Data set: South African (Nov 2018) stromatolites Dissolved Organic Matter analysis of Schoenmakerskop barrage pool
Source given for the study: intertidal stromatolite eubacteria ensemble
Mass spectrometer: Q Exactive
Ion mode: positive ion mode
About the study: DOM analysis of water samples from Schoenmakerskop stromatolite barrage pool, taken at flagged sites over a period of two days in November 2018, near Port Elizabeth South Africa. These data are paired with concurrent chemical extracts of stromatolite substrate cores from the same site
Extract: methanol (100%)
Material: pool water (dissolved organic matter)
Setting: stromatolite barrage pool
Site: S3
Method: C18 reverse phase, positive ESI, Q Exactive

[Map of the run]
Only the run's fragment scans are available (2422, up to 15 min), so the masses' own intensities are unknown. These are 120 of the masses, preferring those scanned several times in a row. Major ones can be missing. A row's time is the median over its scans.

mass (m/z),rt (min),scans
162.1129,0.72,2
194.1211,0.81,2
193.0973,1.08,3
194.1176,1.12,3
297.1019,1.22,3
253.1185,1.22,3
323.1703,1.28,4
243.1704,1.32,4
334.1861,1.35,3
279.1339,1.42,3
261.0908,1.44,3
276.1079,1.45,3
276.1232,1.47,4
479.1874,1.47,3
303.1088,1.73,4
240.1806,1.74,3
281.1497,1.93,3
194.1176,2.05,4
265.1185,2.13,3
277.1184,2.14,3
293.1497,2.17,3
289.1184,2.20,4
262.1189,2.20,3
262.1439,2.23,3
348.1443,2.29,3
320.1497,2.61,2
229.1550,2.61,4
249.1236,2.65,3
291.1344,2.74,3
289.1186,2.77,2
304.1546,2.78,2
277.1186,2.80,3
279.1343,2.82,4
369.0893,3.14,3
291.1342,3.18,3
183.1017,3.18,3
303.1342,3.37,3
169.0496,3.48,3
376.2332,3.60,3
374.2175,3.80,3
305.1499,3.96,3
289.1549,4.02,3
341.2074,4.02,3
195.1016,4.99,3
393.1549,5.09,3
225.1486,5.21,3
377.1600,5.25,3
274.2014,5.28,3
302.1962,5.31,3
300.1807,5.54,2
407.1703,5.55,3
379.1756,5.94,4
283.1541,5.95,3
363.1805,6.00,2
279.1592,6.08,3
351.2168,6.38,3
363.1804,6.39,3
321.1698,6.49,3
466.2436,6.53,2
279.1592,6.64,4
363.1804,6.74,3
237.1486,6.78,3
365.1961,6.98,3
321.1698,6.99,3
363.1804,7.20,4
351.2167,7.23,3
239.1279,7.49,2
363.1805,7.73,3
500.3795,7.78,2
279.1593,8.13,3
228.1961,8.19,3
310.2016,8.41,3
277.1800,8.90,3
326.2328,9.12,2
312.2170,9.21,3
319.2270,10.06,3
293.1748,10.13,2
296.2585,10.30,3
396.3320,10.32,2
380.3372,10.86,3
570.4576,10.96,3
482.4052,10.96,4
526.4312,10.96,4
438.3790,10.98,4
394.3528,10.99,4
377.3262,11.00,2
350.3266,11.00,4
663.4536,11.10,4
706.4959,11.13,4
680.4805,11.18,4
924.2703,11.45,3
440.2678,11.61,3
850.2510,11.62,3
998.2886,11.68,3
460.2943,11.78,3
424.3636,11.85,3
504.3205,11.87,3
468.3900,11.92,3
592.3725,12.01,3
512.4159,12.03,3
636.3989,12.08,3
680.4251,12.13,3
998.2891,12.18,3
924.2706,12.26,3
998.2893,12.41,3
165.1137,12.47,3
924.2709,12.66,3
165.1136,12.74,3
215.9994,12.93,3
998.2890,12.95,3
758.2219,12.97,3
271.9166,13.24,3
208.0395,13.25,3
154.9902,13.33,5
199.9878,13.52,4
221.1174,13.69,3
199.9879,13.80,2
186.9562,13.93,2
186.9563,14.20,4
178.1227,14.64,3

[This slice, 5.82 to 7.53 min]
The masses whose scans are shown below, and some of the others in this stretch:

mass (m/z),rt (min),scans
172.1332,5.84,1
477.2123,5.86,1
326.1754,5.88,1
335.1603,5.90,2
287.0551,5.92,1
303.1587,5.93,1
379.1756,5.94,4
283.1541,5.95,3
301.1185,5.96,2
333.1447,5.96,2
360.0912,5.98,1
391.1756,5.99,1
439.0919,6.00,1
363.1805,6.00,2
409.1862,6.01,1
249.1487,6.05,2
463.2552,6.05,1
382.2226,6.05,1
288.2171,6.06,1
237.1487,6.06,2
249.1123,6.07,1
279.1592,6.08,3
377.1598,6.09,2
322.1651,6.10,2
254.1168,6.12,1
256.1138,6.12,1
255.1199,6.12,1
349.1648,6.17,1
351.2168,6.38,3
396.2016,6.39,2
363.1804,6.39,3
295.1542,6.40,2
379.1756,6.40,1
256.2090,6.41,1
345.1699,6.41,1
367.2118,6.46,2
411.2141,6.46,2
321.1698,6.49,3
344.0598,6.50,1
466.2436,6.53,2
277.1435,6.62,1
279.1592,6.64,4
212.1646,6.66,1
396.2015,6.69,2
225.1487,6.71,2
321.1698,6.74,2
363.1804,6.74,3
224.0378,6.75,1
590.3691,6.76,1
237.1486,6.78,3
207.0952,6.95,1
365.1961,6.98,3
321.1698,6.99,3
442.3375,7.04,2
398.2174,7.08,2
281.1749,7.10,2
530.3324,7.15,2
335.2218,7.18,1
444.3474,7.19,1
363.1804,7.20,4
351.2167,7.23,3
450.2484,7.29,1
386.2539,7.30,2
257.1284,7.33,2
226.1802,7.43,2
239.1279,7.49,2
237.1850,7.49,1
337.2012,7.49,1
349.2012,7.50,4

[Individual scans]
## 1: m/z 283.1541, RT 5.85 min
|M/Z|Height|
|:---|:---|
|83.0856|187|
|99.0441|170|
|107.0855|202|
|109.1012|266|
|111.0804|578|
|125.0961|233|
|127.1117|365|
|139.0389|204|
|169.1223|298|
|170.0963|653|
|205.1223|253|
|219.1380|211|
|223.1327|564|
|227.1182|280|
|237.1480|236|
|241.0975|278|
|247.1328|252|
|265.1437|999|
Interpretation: Mass differences fit H2O to 265.1437, 2 H2O to 247.1328, CH2O2 to 237.1480, C2H4O2 to 223.1327. Small ions: 170.0963 C12H12N+, 169.1223 C10H17O2+, 139.0389 C7H7O3+, 127.1117 C8H15O+, 125.0961 C8H13O+, 111.0804 C7H11O+, 109.1012 C8H13+, 107.0855 C8H11+, 99.0441 C5H7O2+, 83.0856 C6H11+.

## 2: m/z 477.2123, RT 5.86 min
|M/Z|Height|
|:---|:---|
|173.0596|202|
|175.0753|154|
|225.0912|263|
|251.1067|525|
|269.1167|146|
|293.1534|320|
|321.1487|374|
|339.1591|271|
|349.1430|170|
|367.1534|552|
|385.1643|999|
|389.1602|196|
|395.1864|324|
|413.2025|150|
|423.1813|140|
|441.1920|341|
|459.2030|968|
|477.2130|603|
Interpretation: C25H33O9+; most likely C25H32O9 as [M+H]+. No structure assigned.
Peak formulas, by exact mass:
477.2130 C25H33O9+ precursor
441.1920 C25H29O7+ (2 H2O lost)
423.1813 C25H27O6+ (3 H2O lost)
395.1864 C24H27O5+
389.1602 C21H25O7+ (C4H8O2 lost)
385.1643 C22H25O6+ (C3H8O3 lost)
367.1534 C22H23O5+
349.1430 C22H21O4+
339.1591 C21H23O4+
293.1534 C20H21O2+
269.1167 C17H17O3+
251.1067 C17H15O2+
225.0912 C15H13O2+
175.0753 C11H11O2+
173.0596 C11H9O2+

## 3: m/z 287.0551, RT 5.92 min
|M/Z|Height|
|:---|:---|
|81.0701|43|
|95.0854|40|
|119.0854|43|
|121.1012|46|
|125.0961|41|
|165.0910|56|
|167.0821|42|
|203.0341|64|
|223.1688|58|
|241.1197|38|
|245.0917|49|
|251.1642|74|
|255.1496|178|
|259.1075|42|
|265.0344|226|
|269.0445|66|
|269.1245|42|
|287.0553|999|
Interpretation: Tentative composition C15H11O6+. This spectrum alone may not be enough to confirm it.

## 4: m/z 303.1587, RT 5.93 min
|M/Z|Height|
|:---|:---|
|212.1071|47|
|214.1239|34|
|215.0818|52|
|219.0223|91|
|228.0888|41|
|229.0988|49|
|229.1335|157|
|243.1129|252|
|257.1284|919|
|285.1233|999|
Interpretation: Reads as metal adduct ion.

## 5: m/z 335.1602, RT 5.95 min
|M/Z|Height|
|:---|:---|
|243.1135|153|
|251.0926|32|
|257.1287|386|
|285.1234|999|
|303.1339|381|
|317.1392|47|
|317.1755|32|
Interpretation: C17H23N2O5+; most likely C17H22N2O5 as [M+H]+. No structure assigned.
Peak formulas, by exact mass:
303.1339 C16H19N2O4+ (CH4O lost)
285.1234 C16H17N2O3+
257.1287 C15H17N2O2+ (C2H6O3 lost)
243.1135 C14H15N2O2+ (C3H8O3 lost)

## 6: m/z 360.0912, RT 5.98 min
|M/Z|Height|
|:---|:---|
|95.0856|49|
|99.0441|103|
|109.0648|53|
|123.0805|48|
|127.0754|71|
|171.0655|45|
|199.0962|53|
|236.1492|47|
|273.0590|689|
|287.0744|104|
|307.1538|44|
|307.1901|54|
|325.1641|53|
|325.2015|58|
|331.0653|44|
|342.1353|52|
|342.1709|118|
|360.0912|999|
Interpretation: C18H16ClFN3O2+; most likely C18H15ClFN3O2 as [M+H]+. No structure assigned. This scan alone may not settle the call.
Peak formulas, by exact mass:
360.0912 C18H16ClFN3O2+ precursor
331.0653 C17H13ClFN2O2+ (CH3N lost)
287.0744 C16H13ClFN2+ (C2H3NO2 lost)
273.0590 C15H11ClFN2+ (C3H5NO2 lost)
127.0754 C7H11O2+
123.0805 C8H11O+
109.0648 C7H9O+
99.0441 C5H7O2+
95.0856 C7H11+

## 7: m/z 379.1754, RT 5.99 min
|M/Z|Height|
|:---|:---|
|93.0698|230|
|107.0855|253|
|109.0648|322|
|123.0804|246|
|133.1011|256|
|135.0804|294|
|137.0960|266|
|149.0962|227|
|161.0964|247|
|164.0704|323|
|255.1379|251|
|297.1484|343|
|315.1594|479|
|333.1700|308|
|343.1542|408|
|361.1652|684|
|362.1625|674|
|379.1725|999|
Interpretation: Mass differences fit H2O to 361.1652, 2 H2O to 343.1542, CH2O2 to 333.1700, CH2O2 + H2O to 315.1594. Small ions: 149.0962 C10H13O+, 137.0960 C9H13O+, 135.0804 C9H11O+, 133.1011 C10H13+, 123.0804 C8H11O+, 109.0648 C7H9O+, 107.0855 C8H11+, 93.0698 C7H9+.

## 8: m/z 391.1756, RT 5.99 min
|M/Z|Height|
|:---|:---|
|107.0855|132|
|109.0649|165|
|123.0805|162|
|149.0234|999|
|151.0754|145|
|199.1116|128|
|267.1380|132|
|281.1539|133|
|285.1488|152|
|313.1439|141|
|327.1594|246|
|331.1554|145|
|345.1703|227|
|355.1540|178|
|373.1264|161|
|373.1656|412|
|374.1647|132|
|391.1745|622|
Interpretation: C21H27O7+; most likely C21H26O7 as [M+H]+. No structure assigned. Likely class: Prenol lipids. This scan alone may not settle the call.
Peak formulas, by exact mass:
391.1745 C21H27O7+ precursor
355.1540 C21H23O5+ (2 H2O lost)
345.1703 C20H25O5+ (CH2O2 lost)
327.1594 C20H23O4+ (CH2O2 + H2O lost)
313.1439 C19H21O4+ (C2H6O3 lost)
285.1488 C18H21O3+
281.1539 C19H21O2+
267.1380 C18H19O2+
199.1116 C14H15O+
151.0754 C9H11O2+
149.0234 C8H5O3+
123.0805 C8H11O+
109.0649 C7H9O+
107.0855 C8H11+
Ranked candidates for C21H26O7 [M+H]+:
COC1=C(C)C2C(O)C(=O)OC3CC4C(C)C=C(O)C(=O)C4(C)C(C1=O)C32C: 0.06
COC1=CC(=O)C2CC3OC(=O)CC4C(C)C5OCOC5C(C2(C)C1=O)C34C: 0.04
none of these: 0.90

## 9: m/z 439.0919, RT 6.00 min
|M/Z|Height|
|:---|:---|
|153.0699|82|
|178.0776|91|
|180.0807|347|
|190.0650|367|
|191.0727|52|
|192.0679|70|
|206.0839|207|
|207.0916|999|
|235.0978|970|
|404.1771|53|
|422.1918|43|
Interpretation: Formula candidates: C17H19N4O8S+, score 0.56. The first would be C17H18N4O8S as [M+H]+. Small ions: 153.0699 C12H9+.

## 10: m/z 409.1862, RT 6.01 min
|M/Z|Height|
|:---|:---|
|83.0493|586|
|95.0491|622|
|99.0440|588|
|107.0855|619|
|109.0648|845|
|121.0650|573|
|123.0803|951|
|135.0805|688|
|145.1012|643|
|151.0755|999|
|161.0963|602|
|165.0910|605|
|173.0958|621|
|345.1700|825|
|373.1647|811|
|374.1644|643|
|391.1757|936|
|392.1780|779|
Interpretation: C21H29O8+; most likely C21H28O8 as [M+H]+. No structure assigned. Likely class: Prenol lipids.
Peak formulas, by exact mass:
391.1757 C21H27O7+ (H2O lost)
373.1647 C21H25O6+ (2 H2O lost)
345.1700 C20H25O5+ (CH2O2 + H2O lost)
173.0958 C12H13O+
165.0910 C10H13O2+
161.0963 C11H13O+
151.0755 C9H11O2+
145.1012 C11H13+
135.0805 C9H11O+
123.0803 C8H11O+
121.0650 C8H9O+
109.0648 C7H9O+
107.0855 C8H11+
99.0440 C5H7O2+
95.0491 C6H7O+
83.0493 C5H7O+

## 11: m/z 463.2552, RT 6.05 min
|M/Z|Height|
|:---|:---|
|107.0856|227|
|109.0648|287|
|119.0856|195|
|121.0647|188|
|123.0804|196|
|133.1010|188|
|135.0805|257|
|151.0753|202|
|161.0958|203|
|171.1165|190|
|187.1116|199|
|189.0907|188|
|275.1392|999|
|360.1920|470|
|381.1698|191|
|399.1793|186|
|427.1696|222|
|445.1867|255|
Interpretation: C23H35N4O6+; most likely C23H34N4O6 as [M+H]+. No structure assigned. This scan alone may not settle the call.
Peak formulas, by exact mass:
399.1793 C21H25N3O5+•
360.1920 C19H26N3O4+
275.1392 C15H19N2O3+
189.0907 C12H13O2+
187.1116 C13H15O+
171.1165 C13H15+
161.0958 C11H13O+
151.0753 C9H11O2+
135.0805 C9H11O+
133.1010 C10H13+
123.0804 C8H11O+
121.0647 C8H9O+
119.0856 C9H11+
109.0648 C7H9O+
107.0856 C8H11+

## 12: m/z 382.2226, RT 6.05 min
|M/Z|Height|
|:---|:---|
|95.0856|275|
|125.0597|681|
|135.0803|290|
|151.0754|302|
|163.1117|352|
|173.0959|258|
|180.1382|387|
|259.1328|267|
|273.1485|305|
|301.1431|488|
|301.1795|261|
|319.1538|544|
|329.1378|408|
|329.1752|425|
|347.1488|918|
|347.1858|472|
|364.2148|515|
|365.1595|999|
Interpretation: The ion is C20H32NO6+.
Peak formulas, by exact mass:
347.1858 C20H27O5+ (H2O + NH3 lost)
329.1752 C20H25O4+ (2 H2O + NH3 lost)
319.1538 C18H23O5+
301.1795 C19H25O3+
301.1431 C18H21O4+
273.1485 C17H21O3+
180.1382 C11H18NO+
173.0959 C12H13O+
163.1117 C11H15O+
151.0754 C9H11O2+
135.0803 C9H11O+
125.0597 C7H9O2+
95.0856 C7H11+

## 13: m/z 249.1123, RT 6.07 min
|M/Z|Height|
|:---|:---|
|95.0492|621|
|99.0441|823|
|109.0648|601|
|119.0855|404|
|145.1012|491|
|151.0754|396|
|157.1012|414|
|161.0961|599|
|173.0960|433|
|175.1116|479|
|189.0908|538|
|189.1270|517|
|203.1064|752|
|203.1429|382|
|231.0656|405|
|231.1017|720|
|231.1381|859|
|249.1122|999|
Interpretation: The ion is C14H17O4+.
Peak formulas, by exact mass:
249.1122 C14H17O4+ precursor
231.1017 C14H15O3+ (H2O lost)
203.1064 C13H15O2+ (CH2O2 lost)
189.0908 C12H13O2+ (C2H4O2 lost)
175.1116 C12H15O+ (C2H2O3 lost)
173.0960 C12H13O+ (C2H4O3 lost)
161.0961 C11H13O+ (C3H4O3 lost)
157.1012 C12H13+ (C2H4O4 lost)
151.0754 C9H11O2+ (C5H6O2 lost)
145.1012 C11H13+
119.0855 C9H11+
109.0648 C7H9O+
99.0441 C5H7O2+
95.0492 C6H7O+

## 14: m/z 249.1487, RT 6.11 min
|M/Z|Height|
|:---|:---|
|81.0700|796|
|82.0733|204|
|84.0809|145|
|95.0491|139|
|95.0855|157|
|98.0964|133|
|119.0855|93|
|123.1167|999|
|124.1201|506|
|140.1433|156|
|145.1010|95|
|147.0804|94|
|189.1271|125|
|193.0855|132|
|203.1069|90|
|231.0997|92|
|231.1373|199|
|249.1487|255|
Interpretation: Mass differences fit H2O to 231.1373, C4H8 to 193.0855, C2H4O2 to 189.1271. Small ions: 145.1010 C11H13+, 140.1433 C9H18N+, 123.1167 C9H15+, 119.0855 C9H11+, 98.0964 C6H12N+, 95.0855 C7H11+, 95.0491 C6H7O+, 84.0809 C5H10N+, 81.0700 C6H9+.

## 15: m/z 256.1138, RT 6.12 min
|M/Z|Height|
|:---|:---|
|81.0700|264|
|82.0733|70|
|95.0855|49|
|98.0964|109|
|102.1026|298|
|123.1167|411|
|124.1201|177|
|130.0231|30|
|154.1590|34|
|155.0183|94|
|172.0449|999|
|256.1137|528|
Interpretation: The ion is C11H17ClN5+. What was isolated is the M+2 isotope of that ion.

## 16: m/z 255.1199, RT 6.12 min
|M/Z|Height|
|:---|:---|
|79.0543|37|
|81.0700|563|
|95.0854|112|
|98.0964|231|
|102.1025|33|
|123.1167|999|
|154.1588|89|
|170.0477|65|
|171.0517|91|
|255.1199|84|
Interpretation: Tentatively Proguanil, CC(C)NC(=N)NC(N)=Nc1ccc(Cl)cc1 (C11H16ClN5, [M+H]+). What was isolated is the M+1 isotope of that ion.

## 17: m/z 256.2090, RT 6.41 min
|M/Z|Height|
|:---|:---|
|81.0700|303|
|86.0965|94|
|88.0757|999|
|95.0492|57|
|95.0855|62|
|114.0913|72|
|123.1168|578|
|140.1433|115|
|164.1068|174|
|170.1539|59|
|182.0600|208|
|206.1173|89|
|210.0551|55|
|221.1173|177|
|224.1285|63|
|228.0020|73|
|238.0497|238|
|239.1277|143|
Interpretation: Small ions: 140.1433 C9H18N+, 123.1168 C9H15+, 95.0855 C7H11+, 86.0965 C5H12N+, 81.0700 C6H9+.

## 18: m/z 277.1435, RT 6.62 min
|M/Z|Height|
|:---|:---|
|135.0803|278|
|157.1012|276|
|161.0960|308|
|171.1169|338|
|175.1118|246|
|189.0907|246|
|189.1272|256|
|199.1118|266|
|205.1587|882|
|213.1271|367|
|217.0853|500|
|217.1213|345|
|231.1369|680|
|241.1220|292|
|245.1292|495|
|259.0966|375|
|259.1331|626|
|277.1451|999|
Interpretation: Mass differences fit H2O to 259.1331, CH2O2 to 231.1369, C2H4O2 to 217.1213, CH2O2 + H2O to 213.1271. Small ions: 171.1169 C13H15+, 157.1012 C12H13+, 135.0803 C9H11O+.

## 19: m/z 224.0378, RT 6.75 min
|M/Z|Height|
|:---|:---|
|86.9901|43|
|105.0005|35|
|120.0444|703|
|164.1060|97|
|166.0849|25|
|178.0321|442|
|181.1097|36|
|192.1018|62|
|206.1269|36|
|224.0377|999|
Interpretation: Tentatively Dihydroaeruginoic acid, O=C(O)C1CSC(c2ccccc2O)=N1 (C10H9NO3S, [M+H]+). This spectrum alone may not be enough to confirm it.
Peak formulas, by exact mass:
224.0377 C10H10NO3S+ precursor
178.0321 C9H8NOS+ (CH2O2 lost)
120.0444 C7H6NO+
105.0005 C3H5O2S+
86.9901 C3H3OS+
Ranked candidates for C10H9NO3S [M+H]+:
Dihydroaeruginoic acid, O=C(O)C1CSC(c2ccccc2O)=N1: 0.65
none of these: 0.35

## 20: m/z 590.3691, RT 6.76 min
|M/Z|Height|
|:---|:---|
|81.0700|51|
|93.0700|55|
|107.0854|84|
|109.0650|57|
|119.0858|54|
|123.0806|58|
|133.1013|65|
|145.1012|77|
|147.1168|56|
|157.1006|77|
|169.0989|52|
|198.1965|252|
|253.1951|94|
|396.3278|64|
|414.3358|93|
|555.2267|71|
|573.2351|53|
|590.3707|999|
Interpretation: Tentative composition C33H52NO8+.
Peak formulas, by exact mass:
590.3707 C33H52NO8+ precursor
414.3358 C27H44NO2+
253.1951 C19H25+
157.1006 C12H13+
147.1168 C11H15+
145.1012 C11H13+
133.1013 C10H13+
123.0806 C8H11O+
119.0858 C9H11+
109.0650 C7H9O+
107.0854 C8H11+
93.0700 C7H9+
81.0700 C6H9+

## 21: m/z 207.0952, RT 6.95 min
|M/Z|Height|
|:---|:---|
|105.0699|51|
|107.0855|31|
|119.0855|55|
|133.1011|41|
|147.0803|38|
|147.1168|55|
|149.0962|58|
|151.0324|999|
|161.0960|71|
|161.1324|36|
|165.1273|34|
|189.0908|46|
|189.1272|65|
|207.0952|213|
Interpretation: C11H15N2S+; most likely C11H14N2S as [M+H]+. No structure assigned.
Peak formulas, by exact mass:
207.0952 C11H15N2S+ precursor
151.0324 C7H7N2S+ (C4H8 lost)
147.1168 C11H15+ (N2S lost)
133.1011 C10H13+ (CH2N2S lost)
119.0855 C9H11+ (C2H4N2S lost)
105.0699 C8H9+

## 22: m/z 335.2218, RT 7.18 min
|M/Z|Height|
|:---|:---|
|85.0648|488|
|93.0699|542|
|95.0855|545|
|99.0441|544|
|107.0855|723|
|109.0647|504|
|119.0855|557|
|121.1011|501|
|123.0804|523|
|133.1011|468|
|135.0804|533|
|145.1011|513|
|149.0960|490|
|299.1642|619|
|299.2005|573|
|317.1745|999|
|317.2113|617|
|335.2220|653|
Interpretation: The ion is C20H31O4+.
Peak formulas, by exact mass:
335.2220 C20H31O4+ precursor
317.2113 C20H29O3+ (H2O lost)
299.2005 C20H27O2+ (2 H2O lost)
149.0960 C10H13O+
145.1011 C11H13+
135.0804 C9H11O+
133.1011 C10H13+
123.0804 C8H11O+
119.0855 C9H11+
109.0647 C7H9O+
107.0855 C8H11+
99.0441 C5H7O2+
95.0855 C7H11+
93.0699 C7H9+
85.0648 C5H9O+

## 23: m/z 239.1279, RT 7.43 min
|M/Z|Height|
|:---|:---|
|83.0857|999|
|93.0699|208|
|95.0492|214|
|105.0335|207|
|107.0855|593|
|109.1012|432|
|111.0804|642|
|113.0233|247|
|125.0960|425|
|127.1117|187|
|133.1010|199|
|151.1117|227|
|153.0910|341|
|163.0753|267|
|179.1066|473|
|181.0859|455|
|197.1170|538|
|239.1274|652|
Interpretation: C13H19O4+; most likely C13H18O4 as [M+H]+. No structure assigned. Likely class: Benzene and substituted derivatives.
Peak formulas, by exact mass:
239.1274 C13H19O4+ precursor
197.1170 C11H17O3+ (C2H2O lost)
181.0859 C10H13O3+ (C3H6O lost)
179.1066 C11H15O2+ (C2H4O2 lost)
163.0753 C10H11O2+ (C3H8O2 lost)
153.0910 C9H13O2+ (C4H6O2 lost)
151.1117 C10H15O+ (C3H4O3 lost)
133.1010 C10H13+
127.1117 C8H15O+
125.0960 C8H13O+
113.0233 C5H5O3+
111.0804 C7H11O+
109.1012 C8H13+
107.0855 C8H11+
105.0335 C7H5O+
95.0492 C6H7O+
93.0699 C7H9+
83.0857 C6H11+

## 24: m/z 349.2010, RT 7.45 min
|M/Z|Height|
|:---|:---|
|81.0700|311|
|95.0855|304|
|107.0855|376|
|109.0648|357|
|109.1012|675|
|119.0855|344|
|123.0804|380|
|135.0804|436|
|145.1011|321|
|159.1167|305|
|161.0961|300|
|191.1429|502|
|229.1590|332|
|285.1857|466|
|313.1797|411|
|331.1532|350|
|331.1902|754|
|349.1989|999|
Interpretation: The ion is C20H29O5+.
Peak formulas, by exact mass:
349.1989 C20H29O5+ precursor
331.1902 C20H27O4+ (H2O lost)
313.1797 C20H25O3+ (2 H2O lost)
285.1857 C19H25O2+ (CH2O2 + H2O lost)
229.1590 C16H21O+
191.1429 C13H19O+
161.0961 C11H13O+
159.1167 C12H15+
145.1011 C11H13+
135.0804 C9H11O+
123.0804 C8H11O+
119.0855 C9H11+
109.1012 C8H13+
109.0648 C7H9O+
107.0855 C8H11+
95.0855 C7H11+
81.0700 C6H9+

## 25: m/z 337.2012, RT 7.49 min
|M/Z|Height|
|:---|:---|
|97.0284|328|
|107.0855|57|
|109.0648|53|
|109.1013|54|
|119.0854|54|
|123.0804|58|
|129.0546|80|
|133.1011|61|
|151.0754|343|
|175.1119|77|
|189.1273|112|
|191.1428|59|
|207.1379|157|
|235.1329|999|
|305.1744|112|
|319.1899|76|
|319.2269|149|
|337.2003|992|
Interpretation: The ion is C19H29O5+.
Peak formulas, by exact mass:
337.2003 C19H29O5+ precursor
319.1899 C19H27O4+ (H2O lost)
305.1744 C18H25O4+ (CH4O lost)
235.1329 C14H19O3+
207.1379 C13H19O2+
191.1428 C13H19O+
189.1273 C13H17O+
175.1119 C12H15O+
151.0754 C9H11O2+
133.1011 C10H13+
129.0546 C6H9O3+
123.0804 C8H11O+
119.0854 C9H11+
109.1013 C8H13+
109.0648 C7H9O+
107.0855 C8H11+
97.0284 C5H5O2+

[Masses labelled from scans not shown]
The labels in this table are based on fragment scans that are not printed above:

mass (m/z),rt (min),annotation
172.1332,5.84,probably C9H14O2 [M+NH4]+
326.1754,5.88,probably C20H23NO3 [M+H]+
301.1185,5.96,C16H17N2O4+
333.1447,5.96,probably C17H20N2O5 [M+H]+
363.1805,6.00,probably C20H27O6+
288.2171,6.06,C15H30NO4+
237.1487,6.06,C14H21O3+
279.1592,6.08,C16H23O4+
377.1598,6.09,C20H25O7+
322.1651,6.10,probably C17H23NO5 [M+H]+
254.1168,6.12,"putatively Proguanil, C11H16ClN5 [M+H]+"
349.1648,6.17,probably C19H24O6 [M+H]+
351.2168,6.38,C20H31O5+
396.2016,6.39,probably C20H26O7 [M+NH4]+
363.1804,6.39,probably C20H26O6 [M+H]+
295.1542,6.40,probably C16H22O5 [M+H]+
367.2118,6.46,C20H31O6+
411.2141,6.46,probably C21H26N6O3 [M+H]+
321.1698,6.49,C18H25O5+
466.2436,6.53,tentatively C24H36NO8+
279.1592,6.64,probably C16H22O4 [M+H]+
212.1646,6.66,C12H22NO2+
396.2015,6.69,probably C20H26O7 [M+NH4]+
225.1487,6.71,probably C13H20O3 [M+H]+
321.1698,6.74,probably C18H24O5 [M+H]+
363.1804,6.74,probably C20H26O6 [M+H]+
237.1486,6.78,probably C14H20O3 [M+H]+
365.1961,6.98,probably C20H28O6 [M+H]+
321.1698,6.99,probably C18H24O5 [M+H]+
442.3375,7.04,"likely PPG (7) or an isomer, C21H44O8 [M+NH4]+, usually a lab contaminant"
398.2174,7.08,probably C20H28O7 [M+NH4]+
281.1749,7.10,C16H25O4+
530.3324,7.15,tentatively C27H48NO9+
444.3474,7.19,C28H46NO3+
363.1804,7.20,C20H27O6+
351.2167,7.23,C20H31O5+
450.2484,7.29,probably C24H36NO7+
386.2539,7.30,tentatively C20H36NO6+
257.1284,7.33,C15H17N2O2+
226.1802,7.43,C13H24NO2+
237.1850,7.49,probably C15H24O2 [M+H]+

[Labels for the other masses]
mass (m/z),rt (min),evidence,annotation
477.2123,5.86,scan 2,probably C25H32O9 [M+H]+
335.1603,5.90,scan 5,probably C17H22N2O5 [M+H]+
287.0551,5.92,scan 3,tentatively C15H11O6+
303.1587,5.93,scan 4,probably a metal adduct ion
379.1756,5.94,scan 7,unknown
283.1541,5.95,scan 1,unknown
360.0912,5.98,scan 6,probably C18H15ClFN3O2 [M+H]+
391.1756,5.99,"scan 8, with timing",probably [M+H-H2O]+ of the molecule that gives 409.1862 (C21H28O8)
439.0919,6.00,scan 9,unknown
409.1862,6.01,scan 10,probably C21H28O8 [M+H]+
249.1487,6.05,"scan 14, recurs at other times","unknown (perhaps background, or a peak's tail)"
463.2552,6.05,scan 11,probably C23H34N4O6 [M+H]+
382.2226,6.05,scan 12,C20H32NO6+
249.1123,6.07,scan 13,C14H17O4+
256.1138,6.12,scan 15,perhaps an isotope peak of C11H17ClN5+
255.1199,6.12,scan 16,perhaps an isotope peak of C11H17ClN5+
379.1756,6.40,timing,probably [M+H]+ of the molecule that gives 396.2016 (C20H26O7)
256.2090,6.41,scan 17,unknown
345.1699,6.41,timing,probably [M+H-H2O]+ of the molecule that gives 363.1804 (C20H26O6)
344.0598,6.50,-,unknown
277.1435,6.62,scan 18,unknown
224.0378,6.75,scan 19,"tentatively Dihydroaeruginoic acid, C10H9NO3S [M+H]+"
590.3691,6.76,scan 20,tentatively C33H52NO8+
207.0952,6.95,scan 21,probably C11H14N2S [M+H]+
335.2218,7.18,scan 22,C20H31O4+
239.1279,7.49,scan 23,probably C13H18O4 [M+H]+
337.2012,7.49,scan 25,C19H29O5+
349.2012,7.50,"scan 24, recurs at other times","C20H29O5+ (perhaps background, or a peak's tail)"

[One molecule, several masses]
- At 6.01 min, 2 masses probably come from one molecule, C21H28O8: 409.1862 [M+H]+ and 391.1756 [M+H-H2O]+.
- At 6.39 min, 2 masses probably come from one molecule, C20H26O7: 396.2016 [M+NH4]+ and 379.1756 [M+H]+.
- At 6.39 min, 2 masses probably come from one molecule, C20H26O6: 363.1804 [M+H]+ and 345.1699 [M+H-H2O]+.